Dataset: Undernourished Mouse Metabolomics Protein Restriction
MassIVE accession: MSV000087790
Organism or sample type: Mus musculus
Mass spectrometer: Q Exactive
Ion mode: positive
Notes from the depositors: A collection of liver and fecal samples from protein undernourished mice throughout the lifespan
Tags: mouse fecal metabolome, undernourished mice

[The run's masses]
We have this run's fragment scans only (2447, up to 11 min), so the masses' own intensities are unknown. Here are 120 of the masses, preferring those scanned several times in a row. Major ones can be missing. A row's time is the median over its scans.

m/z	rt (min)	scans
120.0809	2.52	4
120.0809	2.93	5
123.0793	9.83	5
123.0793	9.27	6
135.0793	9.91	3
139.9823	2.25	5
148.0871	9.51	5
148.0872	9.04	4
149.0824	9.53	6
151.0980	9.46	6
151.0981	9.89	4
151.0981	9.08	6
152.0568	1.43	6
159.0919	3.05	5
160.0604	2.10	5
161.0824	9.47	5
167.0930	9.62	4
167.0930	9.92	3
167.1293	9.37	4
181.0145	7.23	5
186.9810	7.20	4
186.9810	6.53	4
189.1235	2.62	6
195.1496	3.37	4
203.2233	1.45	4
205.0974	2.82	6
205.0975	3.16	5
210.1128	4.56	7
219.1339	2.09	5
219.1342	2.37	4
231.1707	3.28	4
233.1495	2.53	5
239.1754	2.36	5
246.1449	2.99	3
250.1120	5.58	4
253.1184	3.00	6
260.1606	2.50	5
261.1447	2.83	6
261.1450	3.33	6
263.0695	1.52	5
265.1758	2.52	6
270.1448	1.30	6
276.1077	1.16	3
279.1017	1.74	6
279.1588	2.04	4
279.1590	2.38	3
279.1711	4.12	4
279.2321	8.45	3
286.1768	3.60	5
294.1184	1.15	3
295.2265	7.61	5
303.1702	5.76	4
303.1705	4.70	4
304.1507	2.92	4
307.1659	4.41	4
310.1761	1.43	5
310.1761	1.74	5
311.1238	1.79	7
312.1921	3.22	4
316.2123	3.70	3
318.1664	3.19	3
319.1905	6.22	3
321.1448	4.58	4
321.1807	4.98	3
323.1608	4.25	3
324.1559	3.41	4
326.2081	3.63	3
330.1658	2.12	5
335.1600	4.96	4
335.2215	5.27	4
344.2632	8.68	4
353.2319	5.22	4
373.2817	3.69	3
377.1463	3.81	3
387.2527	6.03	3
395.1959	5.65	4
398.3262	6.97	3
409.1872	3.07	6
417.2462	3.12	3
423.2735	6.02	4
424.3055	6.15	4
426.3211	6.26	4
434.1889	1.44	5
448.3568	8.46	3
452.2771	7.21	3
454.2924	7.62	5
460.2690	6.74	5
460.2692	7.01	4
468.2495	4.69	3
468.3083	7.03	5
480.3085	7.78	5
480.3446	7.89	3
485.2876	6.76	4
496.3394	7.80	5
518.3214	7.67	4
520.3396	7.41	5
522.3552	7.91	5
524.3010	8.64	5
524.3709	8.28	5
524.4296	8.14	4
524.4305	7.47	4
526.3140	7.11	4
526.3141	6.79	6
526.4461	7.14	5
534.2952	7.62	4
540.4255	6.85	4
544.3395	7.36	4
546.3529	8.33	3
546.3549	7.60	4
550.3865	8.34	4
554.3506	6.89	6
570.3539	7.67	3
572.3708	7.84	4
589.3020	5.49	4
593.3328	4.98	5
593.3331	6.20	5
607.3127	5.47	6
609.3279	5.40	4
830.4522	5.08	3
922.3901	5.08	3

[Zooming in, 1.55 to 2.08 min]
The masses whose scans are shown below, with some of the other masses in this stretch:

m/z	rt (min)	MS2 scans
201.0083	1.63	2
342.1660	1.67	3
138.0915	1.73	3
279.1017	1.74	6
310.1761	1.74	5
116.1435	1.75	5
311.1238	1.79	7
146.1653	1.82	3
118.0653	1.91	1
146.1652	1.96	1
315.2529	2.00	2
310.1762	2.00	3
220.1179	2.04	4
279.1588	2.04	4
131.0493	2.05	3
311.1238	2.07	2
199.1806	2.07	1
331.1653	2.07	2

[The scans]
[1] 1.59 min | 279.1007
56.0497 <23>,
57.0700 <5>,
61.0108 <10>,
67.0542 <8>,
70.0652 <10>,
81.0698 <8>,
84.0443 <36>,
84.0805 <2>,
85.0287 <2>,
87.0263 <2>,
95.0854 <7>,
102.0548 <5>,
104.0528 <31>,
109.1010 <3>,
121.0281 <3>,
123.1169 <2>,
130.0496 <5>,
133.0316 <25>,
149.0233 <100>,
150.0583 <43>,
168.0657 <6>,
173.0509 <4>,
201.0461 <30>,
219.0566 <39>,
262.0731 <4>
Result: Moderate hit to gamma-Glutamylmethionine, CSCCC(N=C(O)CCC(N)C(=O)O)C(=O)O; C10H18N2O5S as [M+H]+. The formula is firmer than the structure. Compound class: Organic acids and derivatives > Carboxylic acids and derivatives.
Assigned peaks: 56.0497: C3H6N+; 61.0108: C2H5S+; 84.0443: C4H6NO+ loss of C6H13NO4S; 87.0263: C4H7S+ loss of C6H12N2O5; 102.0548: C4H8NO2+ loss of C6H11NO3S; 104.0528: C4H10NS+ loss of C6H9NO5; 130.0496: C5H8NO3+ loss of C5H11NO2S; 133.0316: C5H9O2S+ loss of C5H10N2O3; 149.0233: C8H5O3+; 150.0583: C5H12NO2S+ loss of C5H7NO3; 168.0657: C8H10NO3+; 201.0461: C8H11NO3S+•

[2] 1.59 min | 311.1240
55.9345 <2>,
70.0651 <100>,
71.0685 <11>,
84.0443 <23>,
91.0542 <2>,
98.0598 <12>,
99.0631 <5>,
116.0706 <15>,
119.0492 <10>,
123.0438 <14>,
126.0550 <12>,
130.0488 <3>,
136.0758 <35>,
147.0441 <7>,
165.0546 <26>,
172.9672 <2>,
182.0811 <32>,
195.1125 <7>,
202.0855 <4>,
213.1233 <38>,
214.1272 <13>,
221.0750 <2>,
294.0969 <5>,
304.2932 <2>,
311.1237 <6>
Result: C14H18N2O6, seen as [M+H]+; assigned to Glutamyltyrosine, NC(CCC(=O)NC(Cc1ccc(O)cc1)C(=O)O)C(=O)O. Likely class: Carboxylic acids and derivatives.
Assigned peaks: 70.0651: C4H8N+; 84.0443: C4H6NO+; 98.0598: C5H8NO+; 116.0706: C5H10NO2+ loss of C9H9NO4; 119.0492: C8H7O+ loss of C6H12N2O5; 123.0438: C7H7O2+ loss of C7H12N2O4; 126.0550: C6H8NO2+ loss of C8H11NO4; 136.0758: C8H10NO+ tyrosine immonium; 147.0441: C9H7O2+ loss of C5H12N2O4; 165.0546: C9H9O3+ loss of C5H10N2O3; 182.0811: C9H12NO3+ loss of C5H7NO3; 195.1125: C10H15N2O2+ loss of C4H4O4; 202.0855: C12H12NO2+ loss of C2H7NO4; 213.1233: C10H17N2O3+ loss of C4H2O3; 294.0969: C14H16NO6+ loss of NH3; 311.1237: C14H19N2O6+ (precursor)
Possible structures for C14H18N2O6 [M+H]+ (probability): 95% Glutamyltyrosine, NC(CCC(=O)NC(Cc1ccc(O)cc1)C(=O)O)C(=O)O; 5% none of these

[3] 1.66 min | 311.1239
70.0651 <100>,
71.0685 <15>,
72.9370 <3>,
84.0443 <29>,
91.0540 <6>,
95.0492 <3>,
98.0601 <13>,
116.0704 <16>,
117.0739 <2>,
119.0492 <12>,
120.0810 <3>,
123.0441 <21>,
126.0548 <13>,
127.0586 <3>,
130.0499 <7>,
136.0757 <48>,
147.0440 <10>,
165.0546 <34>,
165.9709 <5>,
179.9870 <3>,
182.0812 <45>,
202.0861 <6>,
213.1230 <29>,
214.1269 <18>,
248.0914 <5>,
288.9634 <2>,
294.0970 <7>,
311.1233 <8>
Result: C14H18N2O6, seen as [M+H]+; assigned to Glutamyltyrosine, NC(CCC(=O)NC(Cc1ccc(O)cc1)C(=O)O)C(=O)O. Likely class: Carboxylic acids and derivatives.
Assigned peaks: 70.0651: C4H8N+; 84.0443: C4H6NO+; 91.0540: C7H7+ benzyl/tropylium; 98.0601: C5H8NO+; 116.0704: C5H10NO2+ loss of C9H9NO4; 119.0492: C8H7O+ loss of C6H12N2O5; 123.0441: C7H7O2+ loss of C7H12N2O4; 126.0548: C6H8NO2+ loss of C8H11NO4; 130.0499: C5H8NO3+ loss of C9H11NO3; 136.0757: C8H10NO+ tyrosine immonium; 147.0440: C9H7O2+ loss of C5H12N2O4; 165.0546: C9H9O3+ loss of C5H10N2O3; 182.0812: C9H12NO3+ loss of C5H7NO3; 202.0861: C12H12NO2+ loss of C2H7NO4; 213.1230: C10H17N2O3+ loss of C4H2O3; 248.0914: C13H14NO4+ loss of CH5NO2; 294.0970: C14H16NO6+ loss of NH3; 311.1233: C14H19N2O6+ (precursor)
Possible structures for C14H18N2O6 [M+H]+ (probability): 94% Glutamyltyrosine, NC(CCC(=O)NC(Cc1ccc(O)cc1)C(=O)O)C(=O)O; 6% none of these

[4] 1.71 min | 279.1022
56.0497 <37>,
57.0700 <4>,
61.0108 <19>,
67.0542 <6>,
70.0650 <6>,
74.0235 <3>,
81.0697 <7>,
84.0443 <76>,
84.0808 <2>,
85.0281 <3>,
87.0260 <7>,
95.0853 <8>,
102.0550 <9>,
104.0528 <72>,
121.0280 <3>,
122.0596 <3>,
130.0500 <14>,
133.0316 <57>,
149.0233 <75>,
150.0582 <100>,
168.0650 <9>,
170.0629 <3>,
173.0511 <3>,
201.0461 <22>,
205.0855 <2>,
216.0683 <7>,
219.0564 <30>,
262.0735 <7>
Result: Tentative: gamma-Glutamylmethionine (C10H18N2O5S, [M+H]+), CSCCC(N=C(O)CCC(N)C(=O)O)C(=O)O, or a close isomer. Belongs to Organic acids and derivatives / Carboxylic acids and derivatives.
Assigned peaks: 56.0497: C3H6N+; 61.0108: C2H5S+; 84.0443: C4H6NO+ loss of C6H13NO4S; 87.0260: C4H7S+ loss of C6H12N2O5; 102.0550: C4H8NO2+ loss of C6H11NO3S; 104.0528: C4H10NS+ loss of C6H9NO5; 122.0596: C7H8NO+; 130.0500: C5H8NO3+ loss of C5H11NO2S; 133.0316: C5H9O2S+ loss of C5H10N2O3; 149.0233: C8H5O3+; 150.0582: C5H12NO2S+ loss of C5H7NO3; 168.0650: C8H10NO3+; 170.0629: C8H12NOS+ loss of C2H7NO4; 201.0461: C8H11NO3S+•

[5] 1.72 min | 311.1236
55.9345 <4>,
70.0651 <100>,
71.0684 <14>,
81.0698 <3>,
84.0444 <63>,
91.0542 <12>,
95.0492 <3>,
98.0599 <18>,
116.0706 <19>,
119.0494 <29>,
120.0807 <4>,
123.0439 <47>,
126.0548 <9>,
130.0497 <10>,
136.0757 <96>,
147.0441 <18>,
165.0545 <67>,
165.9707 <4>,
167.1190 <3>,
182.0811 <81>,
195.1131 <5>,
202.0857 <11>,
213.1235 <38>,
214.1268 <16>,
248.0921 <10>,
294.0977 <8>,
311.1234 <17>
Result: C14H18N2O6, seen as [M+H]+; assigned to Glutamyltyrosine, NC(CCC(=O)NC(Cc1ccc(O)cc1)C(=O)O)C(=O)O. Likely class: Carboxylic acids and derivatives.
Assigned peaks: 70.0651: C4H8N+; 84.0444: C4H6NO+; 91.0542: C7H7+ benzyl/tropylium; 98.0599: C5H8NO+; 116.0706: C5H10NO2+ loss of C9H9NO4; 119.0494: C8H7O+ loss of C6H12N2O5; 120.0807: C8H10N+ phenylalanine immonium; 123.0439: C7H7O2+ loss of C7H12N2O4; 126.0548: C6H8NO2+ loss of C8H11NO4; 130.0497: C5H8NO3+ loss of C9H11NO3; 136.0757: C8H10NO+ tyrosine immonium; 147.0441: C9H7O2+ loss of C5H12N2O4; 165.0545: C9H9O3+ loss of C5H10N2O3; 182.0811: C9H12NO3+ loss of C5H7NO3; 195.1131: C10H15N2O2+ loss of C4H4O4; 202.0857: C12H12NO2+ loss of C2H7NO4; 213.1235: C10H17N2O3+ loss of C4H2O3; 248.0921: C13H14NO4+ loss of CH5NO2; 294.0977: C14H16NO6+ loss of NH3; 311.1234: C14H19N2O6+ (precursor)
Possible structures for C14H18N2O6 [M+H]+ (probability): 96% Glutamyltyrosine, NC(CCC(=O)NC(Cc1ccc(O)cc1)C(=O)O)C(=O)O; 4% none of these

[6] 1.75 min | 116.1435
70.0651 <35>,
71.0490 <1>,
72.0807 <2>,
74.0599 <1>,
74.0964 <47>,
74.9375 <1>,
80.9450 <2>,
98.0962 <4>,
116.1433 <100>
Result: Ion C7H18N+, likely [M+H]+ of C7H17N; structure open. Likely class: Organonitrogen compounds.
Assigned peaks: 72.0807: C4H10N+ loss of C3H8; 74.0964: C4H12N+ loss of C3H6; 116.1433: C7H18N+ (precursor)
Possible structures for C7H17N [M+H]+ (probability): 9% N,N-diethylpropan-2-amine, CCN(CC)C(C)C; 8% N-methyl-N-propan-2-ylpropan-2-amine, CC(C)N(C)C(C)C; 6% CCCN(CC)CC; 4% methanidyl(dipropyl)azanium, [CH2-][NH+](CCC)CCC; 73% none of these

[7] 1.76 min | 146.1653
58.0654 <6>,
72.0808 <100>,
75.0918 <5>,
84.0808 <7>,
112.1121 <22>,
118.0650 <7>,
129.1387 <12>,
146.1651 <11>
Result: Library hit: spermidine; C7H19N3; [M+H]+; NCCCCNCCCN. Class: Organic nitrogen compounds / Organonitrogen compounds.
Assigned peaks: 58.0654: C3H8N+ loss of C4H12N2; 72.0808: C4H10N+ loss of C3H10N2; 75.0918: C3H11N2+ loss of C4H9N; 129.1387: C7H17N2+ loss of NH3; 146.1651: C7H20N3+ (precursor)

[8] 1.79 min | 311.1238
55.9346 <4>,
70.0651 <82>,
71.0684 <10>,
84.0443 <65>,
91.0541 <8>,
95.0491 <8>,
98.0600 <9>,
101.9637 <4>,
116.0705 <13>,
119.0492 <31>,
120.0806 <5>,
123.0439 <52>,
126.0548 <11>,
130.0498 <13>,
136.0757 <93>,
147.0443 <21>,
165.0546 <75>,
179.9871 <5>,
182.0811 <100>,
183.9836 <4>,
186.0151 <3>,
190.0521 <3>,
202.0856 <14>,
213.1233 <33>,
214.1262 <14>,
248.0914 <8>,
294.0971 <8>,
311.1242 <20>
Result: Level 3: C14H18N2O6 | [M+H]+ | Glutamyltyrosine or isomer | NC(CCC(=O)NC(Cc1ccc(O)cc1)C(=O)O)C(=O)O. Belongs to Organic acids and derivatives > Carboxylic acids and derivatives.
Assigned peaks: 84.0443: C4H6NO+; 91.0541: C7H7+; 95.0491: C6H7O+; 119.0492: C8H7O+ loss of C6H12N2O5; 123.0439: C7H7O2+ loss of C7H12N2O4; 130.0498: C5H8NO3+ loss of C9H11NO3; 136.0757: C8H10NO+ loss of C6H9NO5; 147.0443: C9H7O2+ loss of C5H12N2O4; 165.0546: C9H9O3+ loss of C5H10N2O3; 182.0811: C9H12NO3+ loss of C5H7NO3; 202.0856: C12H12NO2+ loss of C2H7NO4; 248.0914: C13H14NO4+ loss of CH5NO2; 294.0971: C14H16NO6+ loss of NH3; 311.1242: C14H19N2O6+ (precursor)

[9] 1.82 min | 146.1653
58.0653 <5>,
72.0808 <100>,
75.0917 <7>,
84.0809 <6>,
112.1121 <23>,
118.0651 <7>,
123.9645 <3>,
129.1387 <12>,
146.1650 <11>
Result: Level 2: spermidine | C7H19N3 | [M+H]+ | C(CCCN)NCCCN. Belongs to Organic nitrogen compounds > Organonitrogen compounds.
Assigned peaks: 58.0653: C3H8N+ loss of C4H12N2; 72.0808: C4H10N+ loss of C3H10N2; 75.0917: C3H11N2+ loss of C4H9N; 129.1387: C7H17N2+ loss of NH3; 146.1650: C7H20N3+ (precursor)

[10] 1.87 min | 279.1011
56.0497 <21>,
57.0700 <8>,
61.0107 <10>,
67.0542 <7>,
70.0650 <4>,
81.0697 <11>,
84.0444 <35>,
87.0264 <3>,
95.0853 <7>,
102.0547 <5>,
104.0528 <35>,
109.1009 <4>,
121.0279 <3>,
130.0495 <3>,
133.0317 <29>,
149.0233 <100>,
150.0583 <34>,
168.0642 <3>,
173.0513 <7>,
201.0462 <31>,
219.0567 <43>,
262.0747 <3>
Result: Level 3: C10H18N2O5S | [M+H]+ | gamma-Glutamylmethionine or isomer | CSCCC(N=C(O)CCC(N)C(=O)O)C(=O)O. Compound class: Organic acids and derivatives / Carboxylic acids and derivatives.
Assigned peaks: 56.0497: C3H6N+; 61.0107: C2H5S+; 84.0444: C4H6NO+ loss of C6H13NO4S; 87.0264: C4H7S+ loss of C6H12N2O5; 102.0547: C4H8NO2+ loss of C6H11NO3S; 104.0528: C4H10NS+ loss of C6H9NO5; 130.0495: C5H8NO3+ loss of C5H11NO2S; 133.0317: C5H9O2S+ loss of C5H10N2O3; 149.0233: C8H5O3+; 150.0583: C5H12NO2S+ loss of C5H7NO3; 201.0462: C8H11NO3S+•

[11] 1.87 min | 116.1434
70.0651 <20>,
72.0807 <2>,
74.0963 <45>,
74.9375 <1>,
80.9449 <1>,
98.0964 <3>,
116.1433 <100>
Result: Ion C7H18N+, likely [M+H]+ of C7H17N; structure open. Likely class: Organonitrogen compounds.
Assigned peaks: 74.0963: C4H12N+ loss of C3H6; 116.1433: C7H18N+ (precursor)
Possible structures for C7H17N [M+H]+ (probability): 9% N,N-diethylpropan-2-amine, CCN(CC)C(C)C; 8% N-methyl-N-propan-2-ylpropan-2-amine, CC(C)N(C)C(C)C; 6% CCCN(CC)CC; 4% methanidyl(dipropyl)azanium, [CH2-][NH+](CCC)CCC; 73% none of these

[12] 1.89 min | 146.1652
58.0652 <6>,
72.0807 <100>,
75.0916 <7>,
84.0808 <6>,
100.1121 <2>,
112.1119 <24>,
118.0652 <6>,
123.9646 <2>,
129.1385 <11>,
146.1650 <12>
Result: [M+H]+, C7H19N3, NCCCCNCCCN, spermidine [level 2]. Class: Organonitrogen compounds.
Assigned peaks: 58.0652: C3H8N+ loss of C4H12N2; 72.0807: C4H10N+ loss of C3H10N2; 75.0916: C3H11N2+ loss of C4H9N; 129.1385: C7H17N2+ loss of NH3; 146.1650: C7H20N3+ (precursor)

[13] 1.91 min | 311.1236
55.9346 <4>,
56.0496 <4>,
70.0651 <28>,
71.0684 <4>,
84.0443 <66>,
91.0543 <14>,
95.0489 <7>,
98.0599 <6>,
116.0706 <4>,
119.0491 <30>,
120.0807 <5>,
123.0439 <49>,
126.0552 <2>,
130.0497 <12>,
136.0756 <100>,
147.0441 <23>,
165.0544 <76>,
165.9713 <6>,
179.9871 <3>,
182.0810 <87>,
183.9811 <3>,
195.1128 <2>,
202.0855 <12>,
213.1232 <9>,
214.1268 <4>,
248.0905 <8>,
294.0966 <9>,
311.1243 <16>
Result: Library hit: Glutamyltyrosine; C14H18N2O6; [M+H]+; NC(CCC(=O)NC(Cc1ccc(O)cc1)C(=O)O)C(=O)O. Belongs to Organic acids and derivatives / Carboxylic acids and derivatives.
Assigned peaks: 84.0443: C4H6NO+; 91.0543: C7H7+ benzyl/tropylium; 95.0489: C6H7O+; 119.0491: C8H7O+ loss of C6H12N2O5; 123.0439: C7H7O2+ loss of C7H12N2O4; 130.0497: C5H8NO3+ loss of C9H11NO3; 136.0756: C8H10NO+ tyrosine immonium; 147.0441: C9H7O2+ loss of C5H12N2O4; 165.0544: C9H9O3+ loss of C5H10N2O3; 182.0810: C9H12NO3+ loss of C5H7NO3; 202.0855: C12H12NO2+ loss of C2H7NO4; 248.0905: C13H14NO4+ loss of CH5NO2; 294.0966: C14H16NO6+ loss of NH3; 311.1243: C14H19N2O6+ (precursor)

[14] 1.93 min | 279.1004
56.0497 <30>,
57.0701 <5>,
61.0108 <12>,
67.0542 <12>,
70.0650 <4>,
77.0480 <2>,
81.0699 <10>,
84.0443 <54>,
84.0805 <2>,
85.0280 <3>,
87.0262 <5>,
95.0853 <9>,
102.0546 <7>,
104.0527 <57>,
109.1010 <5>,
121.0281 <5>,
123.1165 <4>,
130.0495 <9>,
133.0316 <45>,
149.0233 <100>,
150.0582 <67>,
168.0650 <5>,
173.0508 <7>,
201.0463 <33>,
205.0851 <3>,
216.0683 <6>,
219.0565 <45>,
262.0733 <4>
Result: Formula C10H18N2O5S, ion [M+H]+. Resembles gamma-Glutamylmethionine (CSCCC(N=C(O)CCC(N)C(=O)O)C(=O)O) but not peak for peak; possibly an isomer. Compound class: Organic acids and derivatives > Carboxylic acids and derivatives.
Assigned peaks: 56.0497: C3H6N+; 61.0108: C2H5S+; 84.0443: C4H6NO+ loss of C6H13NO4S; 87.0262: C4H7S+ loss of C6H12N2O5; 102.0546: C4H8NO2+ loss of C6H11NO3S; 104.0527: C4H10NS+ loss of C6H9NO5; 130.0495: C5H8NO3+ loss of C5H11NO2S; 133.0316: C5H9O2S+ loss of C5H10N2O3; 149.0233: C8H5O3+; 150.0582: C5H12NO2S+ loss of C5H7NO3; 168.0650: C8H10NO3+

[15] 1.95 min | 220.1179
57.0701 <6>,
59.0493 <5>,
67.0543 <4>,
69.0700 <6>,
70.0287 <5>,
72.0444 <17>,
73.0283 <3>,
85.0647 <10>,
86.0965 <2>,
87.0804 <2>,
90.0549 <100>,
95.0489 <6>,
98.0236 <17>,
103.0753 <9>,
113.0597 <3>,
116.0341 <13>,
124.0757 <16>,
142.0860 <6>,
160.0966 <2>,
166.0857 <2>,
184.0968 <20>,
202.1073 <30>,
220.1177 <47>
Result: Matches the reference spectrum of pantothenic acid. Formula C9H17NO5, ion [M+H]+, structure CC(C)(CO)C(O)C(=O)NCCC(=O)O. Belongs to Organic oxygen compounds / Organooxygen compounds.
Assigned peaks: 57.0701: C4H9+ loss of C5H9NO5; 59.0493: C3H7O+ loss of C6H11NO4; 67.0543: C5H7+ loss of C4H11NO5; 69.0700: C5H9+ loss of C4H9NO5; 70.0287: C3H4NO+ loss of C6H14O4; 72.0444: C3H6NO+ loss of C6H12O4; 73.0283: C3H5O2+ loss of C6H13NO3; 85.0647: C5H9O+ loss of C4H9NO4; 86.0965: C5H12N+ loss of C4H6O5; 87.0804: C5H11O+ loss of C4H7NO4; 90.0549: C3H8NO2+ loss of C6H10O3; 95.0489: C6H7O+; 98.0236: C4H4NO2+; 103.0753: C5H11O2+ loss of C4H7NO3; 113.0597: C6H9O2+ loss of C3H9NO3; 116.0341: C4H6NO3+ loss of C5H12O2; 124.0757: C7H10NO+; 142.0860: C7H12NO2+ loss of C2H6O3; 160.0966: C7H14NO3+ loss of C2H4O2; 166.0857: C9H12NO2+ loss of 3 H2O; 184.0968: C9H14NO3+ loss of 2 H2O; 202.1073: C9H16NO4+ loss of H2O; 220.1177: C9H18NO5+ (precursor)

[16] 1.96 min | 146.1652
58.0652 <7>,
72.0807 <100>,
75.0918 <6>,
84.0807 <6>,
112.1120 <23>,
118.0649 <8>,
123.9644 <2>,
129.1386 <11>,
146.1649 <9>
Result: Neutral formula C7H19N3 ([M+H]+); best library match spermidine, SMILES C(N)CCNCCCCN. Class: Organic nitrogen compounds > Organonitrogen compounds.
Assigned peaks: 58.0652: C3H8N+ loss of C4H12N2; 72.0807: C4H10N+ loss of C3H10N2; 75.0918: C3H11N2+ loss of C4H9N; 129.1386: C7H17N2+ loss of NH3; 146.1649: C7H20N3+ (precursor)

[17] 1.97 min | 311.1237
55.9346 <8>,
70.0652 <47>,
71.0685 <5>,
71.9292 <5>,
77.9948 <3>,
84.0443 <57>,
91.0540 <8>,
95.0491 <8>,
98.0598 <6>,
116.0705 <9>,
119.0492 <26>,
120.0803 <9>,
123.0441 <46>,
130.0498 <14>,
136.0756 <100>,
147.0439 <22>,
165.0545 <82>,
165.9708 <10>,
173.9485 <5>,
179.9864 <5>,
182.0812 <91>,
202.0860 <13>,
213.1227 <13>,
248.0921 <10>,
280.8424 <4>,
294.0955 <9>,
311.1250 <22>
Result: C14H18N2O6, seen as [M+H]+. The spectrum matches Glutamyltyrosine, NC(CCC(=O)NC(Cc1ccc(O)cc1)C(=O)O)C(=O)O (MSI level 2). (Organic acids and derivatives / Carboxylic acids and derivatives).
Assigned peaks: 84.0443: C4H6NO+; 91.0540: C7H7+ benzyl/tropylium; 95.0491: C6H7O+; 119.0492: C8H7O+ loss of C6H12N2O5; 123.0441: C7H7O2+ loss of C7H12N2O4; 130.0498: C5H8NO3+ loss of C9H11NO3; 136.0756: C8H10NO+ tyrosine immonium; 147.0439: C9H7O2+ loss of C5H12N2O4; 165.0545: C9H9O3+ loss of C5H10N2O3; 182.0812: C9H12NO3+ loss of C5H7NO3; 202.0860: C12H12NO2+ loss of C2H7NO4; 248.0921: C13H14NO4+ loss of CH5NO2; 311.1250: C14H19N2O6+ (precursor)

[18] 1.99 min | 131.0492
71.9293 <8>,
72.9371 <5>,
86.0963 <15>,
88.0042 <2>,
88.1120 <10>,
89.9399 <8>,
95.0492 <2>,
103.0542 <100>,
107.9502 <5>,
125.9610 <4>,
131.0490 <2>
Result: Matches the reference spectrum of Cinnamic acid. Formula C9H8O2, ion [M+H-H2O]+, structure O=C(O)C=Cc1ccccc1. Compound class: Phenylpropanoids and polyketides > Cinnamic acids and derivatives.
Assigned peaks: 103.0542: C8H7+ loss of CO; 131.0490: C9H7O+ (precursor)

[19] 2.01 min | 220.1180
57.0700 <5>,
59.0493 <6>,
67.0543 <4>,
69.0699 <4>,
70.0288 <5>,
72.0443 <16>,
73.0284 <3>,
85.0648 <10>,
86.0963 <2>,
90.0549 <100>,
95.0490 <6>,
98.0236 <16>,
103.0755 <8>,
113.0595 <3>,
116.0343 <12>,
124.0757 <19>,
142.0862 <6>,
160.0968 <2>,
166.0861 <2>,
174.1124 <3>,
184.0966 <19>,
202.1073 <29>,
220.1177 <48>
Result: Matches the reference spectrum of pantothenic acid. Formula C9H17NO5, ion [M+H]+, structure CC(C)(CO)C(O)C(=O)NCCC(=O)O. (Organic oxygen compounds / Organooxygen compounds).
Assigned peaks: 57.0700: C4H9+ loss of C5H9NO5; 59.0493: C3H7O+ loss of C6H11NO4; 67.0543: C5H7+ loss of C4H11NO5; 69.0699: C5H9+ loss of C4H9NO5; 70.0288: C3H4NO+ loss of C6H14O4; 72.0443: C3H6NO+ loss of C6H12O4; 73.0284: C3H5O2+ loss of C6H13NO3; 85.0648: C5H9O+ loss of C4H9NO4; 86.0963: C5H12N+ loss of C4H6O5; 90.0549: C3H8NO2+ loss of C6H10O3; 95.0490: C6H7O+; 98.0236: C4H4NO2+; 103.0755: C5H11O2+ loss of C4H7NO3; 113.0595: C6H9O2+ loss of C3H9NO3; 116.0343: C4H6NO3+ loss of C5H12O2; 124.0757: C7H10NO+; 142.0862: C7H12NO2+ loss of C2H6O3; 160.0968: C7H14NO3+ loss of C2H4O2; 166.0861: C9H12NO2+ loss of 3 H2O; 174.1124: C8H16NO3+ loss of CH2O2; 184.0966: C9H14NO3+ loss of 2 H2O; 202.1073: C9H16NO4+ loss of H2O; 220.1177: C9H18NO5+ (precursor)

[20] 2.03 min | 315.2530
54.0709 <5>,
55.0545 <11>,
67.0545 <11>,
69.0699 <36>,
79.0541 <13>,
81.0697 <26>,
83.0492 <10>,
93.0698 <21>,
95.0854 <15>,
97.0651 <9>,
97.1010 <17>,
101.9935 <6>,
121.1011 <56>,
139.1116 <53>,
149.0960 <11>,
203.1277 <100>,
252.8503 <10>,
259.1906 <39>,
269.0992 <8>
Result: C18H34O4, seen as [M+H]+. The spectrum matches Dibutyl sebacate, CCCCOC(=O)CCCCCCCCC(=O)OCCCC (MSI level 2). (Lipids and lipid-like molecules > Fatty Acyls).
Assigned peaks: 55.0545: C4H7+; 67.0545: C5H7+; 69.0699: C5H9+; 79.0541: C6H7+; 81.0697: C6H9+; 83.0492: C5H7O+; 93.0698: C7H9+; 95.0854: C7H11+; 97.0651: C6H9O+; 97.1010: C7H13+; 121.1011: C9H13+; 139.1116: C9H15O+ loss of C9H20O3; 149.0960: C10H13O+; 203.1277: C10H19O4+ loss of C8H16; 259.1906: C14H27O4+ loss of C4H8

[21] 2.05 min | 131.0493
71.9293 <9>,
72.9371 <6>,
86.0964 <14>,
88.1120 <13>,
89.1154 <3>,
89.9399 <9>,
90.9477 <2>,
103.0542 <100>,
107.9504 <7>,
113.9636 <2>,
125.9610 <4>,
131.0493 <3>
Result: [M+H-H2O]+, C9H8O2, O=C(O)C=Cc1ccccc1, Cinnamic acid [level 2]. (Phenylpropanoids and polyketides / Cinnamic acids and derivatives).
Assigned peaks: 103.0542: C8H7+ loss of CO; 131.0493: C9H7O+ (precursor)

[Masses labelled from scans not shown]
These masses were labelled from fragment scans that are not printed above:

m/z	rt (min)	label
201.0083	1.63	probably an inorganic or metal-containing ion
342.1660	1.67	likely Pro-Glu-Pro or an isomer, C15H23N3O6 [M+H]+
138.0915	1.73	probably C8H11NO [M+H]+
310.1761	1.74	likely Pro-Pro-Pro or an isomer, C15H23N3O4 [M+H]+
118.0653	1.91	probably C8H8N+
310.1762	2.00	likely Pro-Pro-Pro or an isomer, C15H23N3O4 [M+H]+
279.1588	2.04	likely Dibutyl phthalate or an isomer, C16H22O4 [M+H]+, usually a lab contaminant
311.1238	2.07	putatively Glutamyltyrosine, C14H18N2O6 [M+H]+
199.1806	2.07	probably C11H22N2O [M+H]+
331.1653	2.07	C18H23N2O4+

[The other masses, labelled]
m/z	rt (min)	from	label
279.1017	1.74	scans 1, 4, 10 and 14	tentatively gamma-Glutamylmethionine or an isomer, C10H18N2O5S [M+H]+
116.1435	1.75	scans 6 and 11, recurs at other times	probably C7H17N [M+H]+ (perhaps background, or a peak's tail)
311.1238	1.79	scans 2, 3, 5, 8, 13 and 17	Glutamyltyrosine, C14H18N2O6 [M+H]+
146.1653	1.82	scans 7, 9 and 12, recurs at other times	putatively spermidine, C7H19N3 [M+H]+ (perhaps background, or a peak's tail)
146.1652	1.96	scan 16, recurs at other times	putatively spermidine, C7H19N3 [M+H]+ (perhaps background, or a peak's tail)
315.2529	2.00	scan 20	putatively Dibutyl sebacate, C18H34O4 [M+H]+, usually a lab contaminant
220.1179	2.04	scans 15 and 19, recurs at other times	putatively pantothenic acid, C9H17NO5 [M+H]+ (perhaps background, or a peak's tail)
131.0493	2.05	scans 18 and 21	putatively Cinnamic acid, C9H8O2 [M+H-H2O]+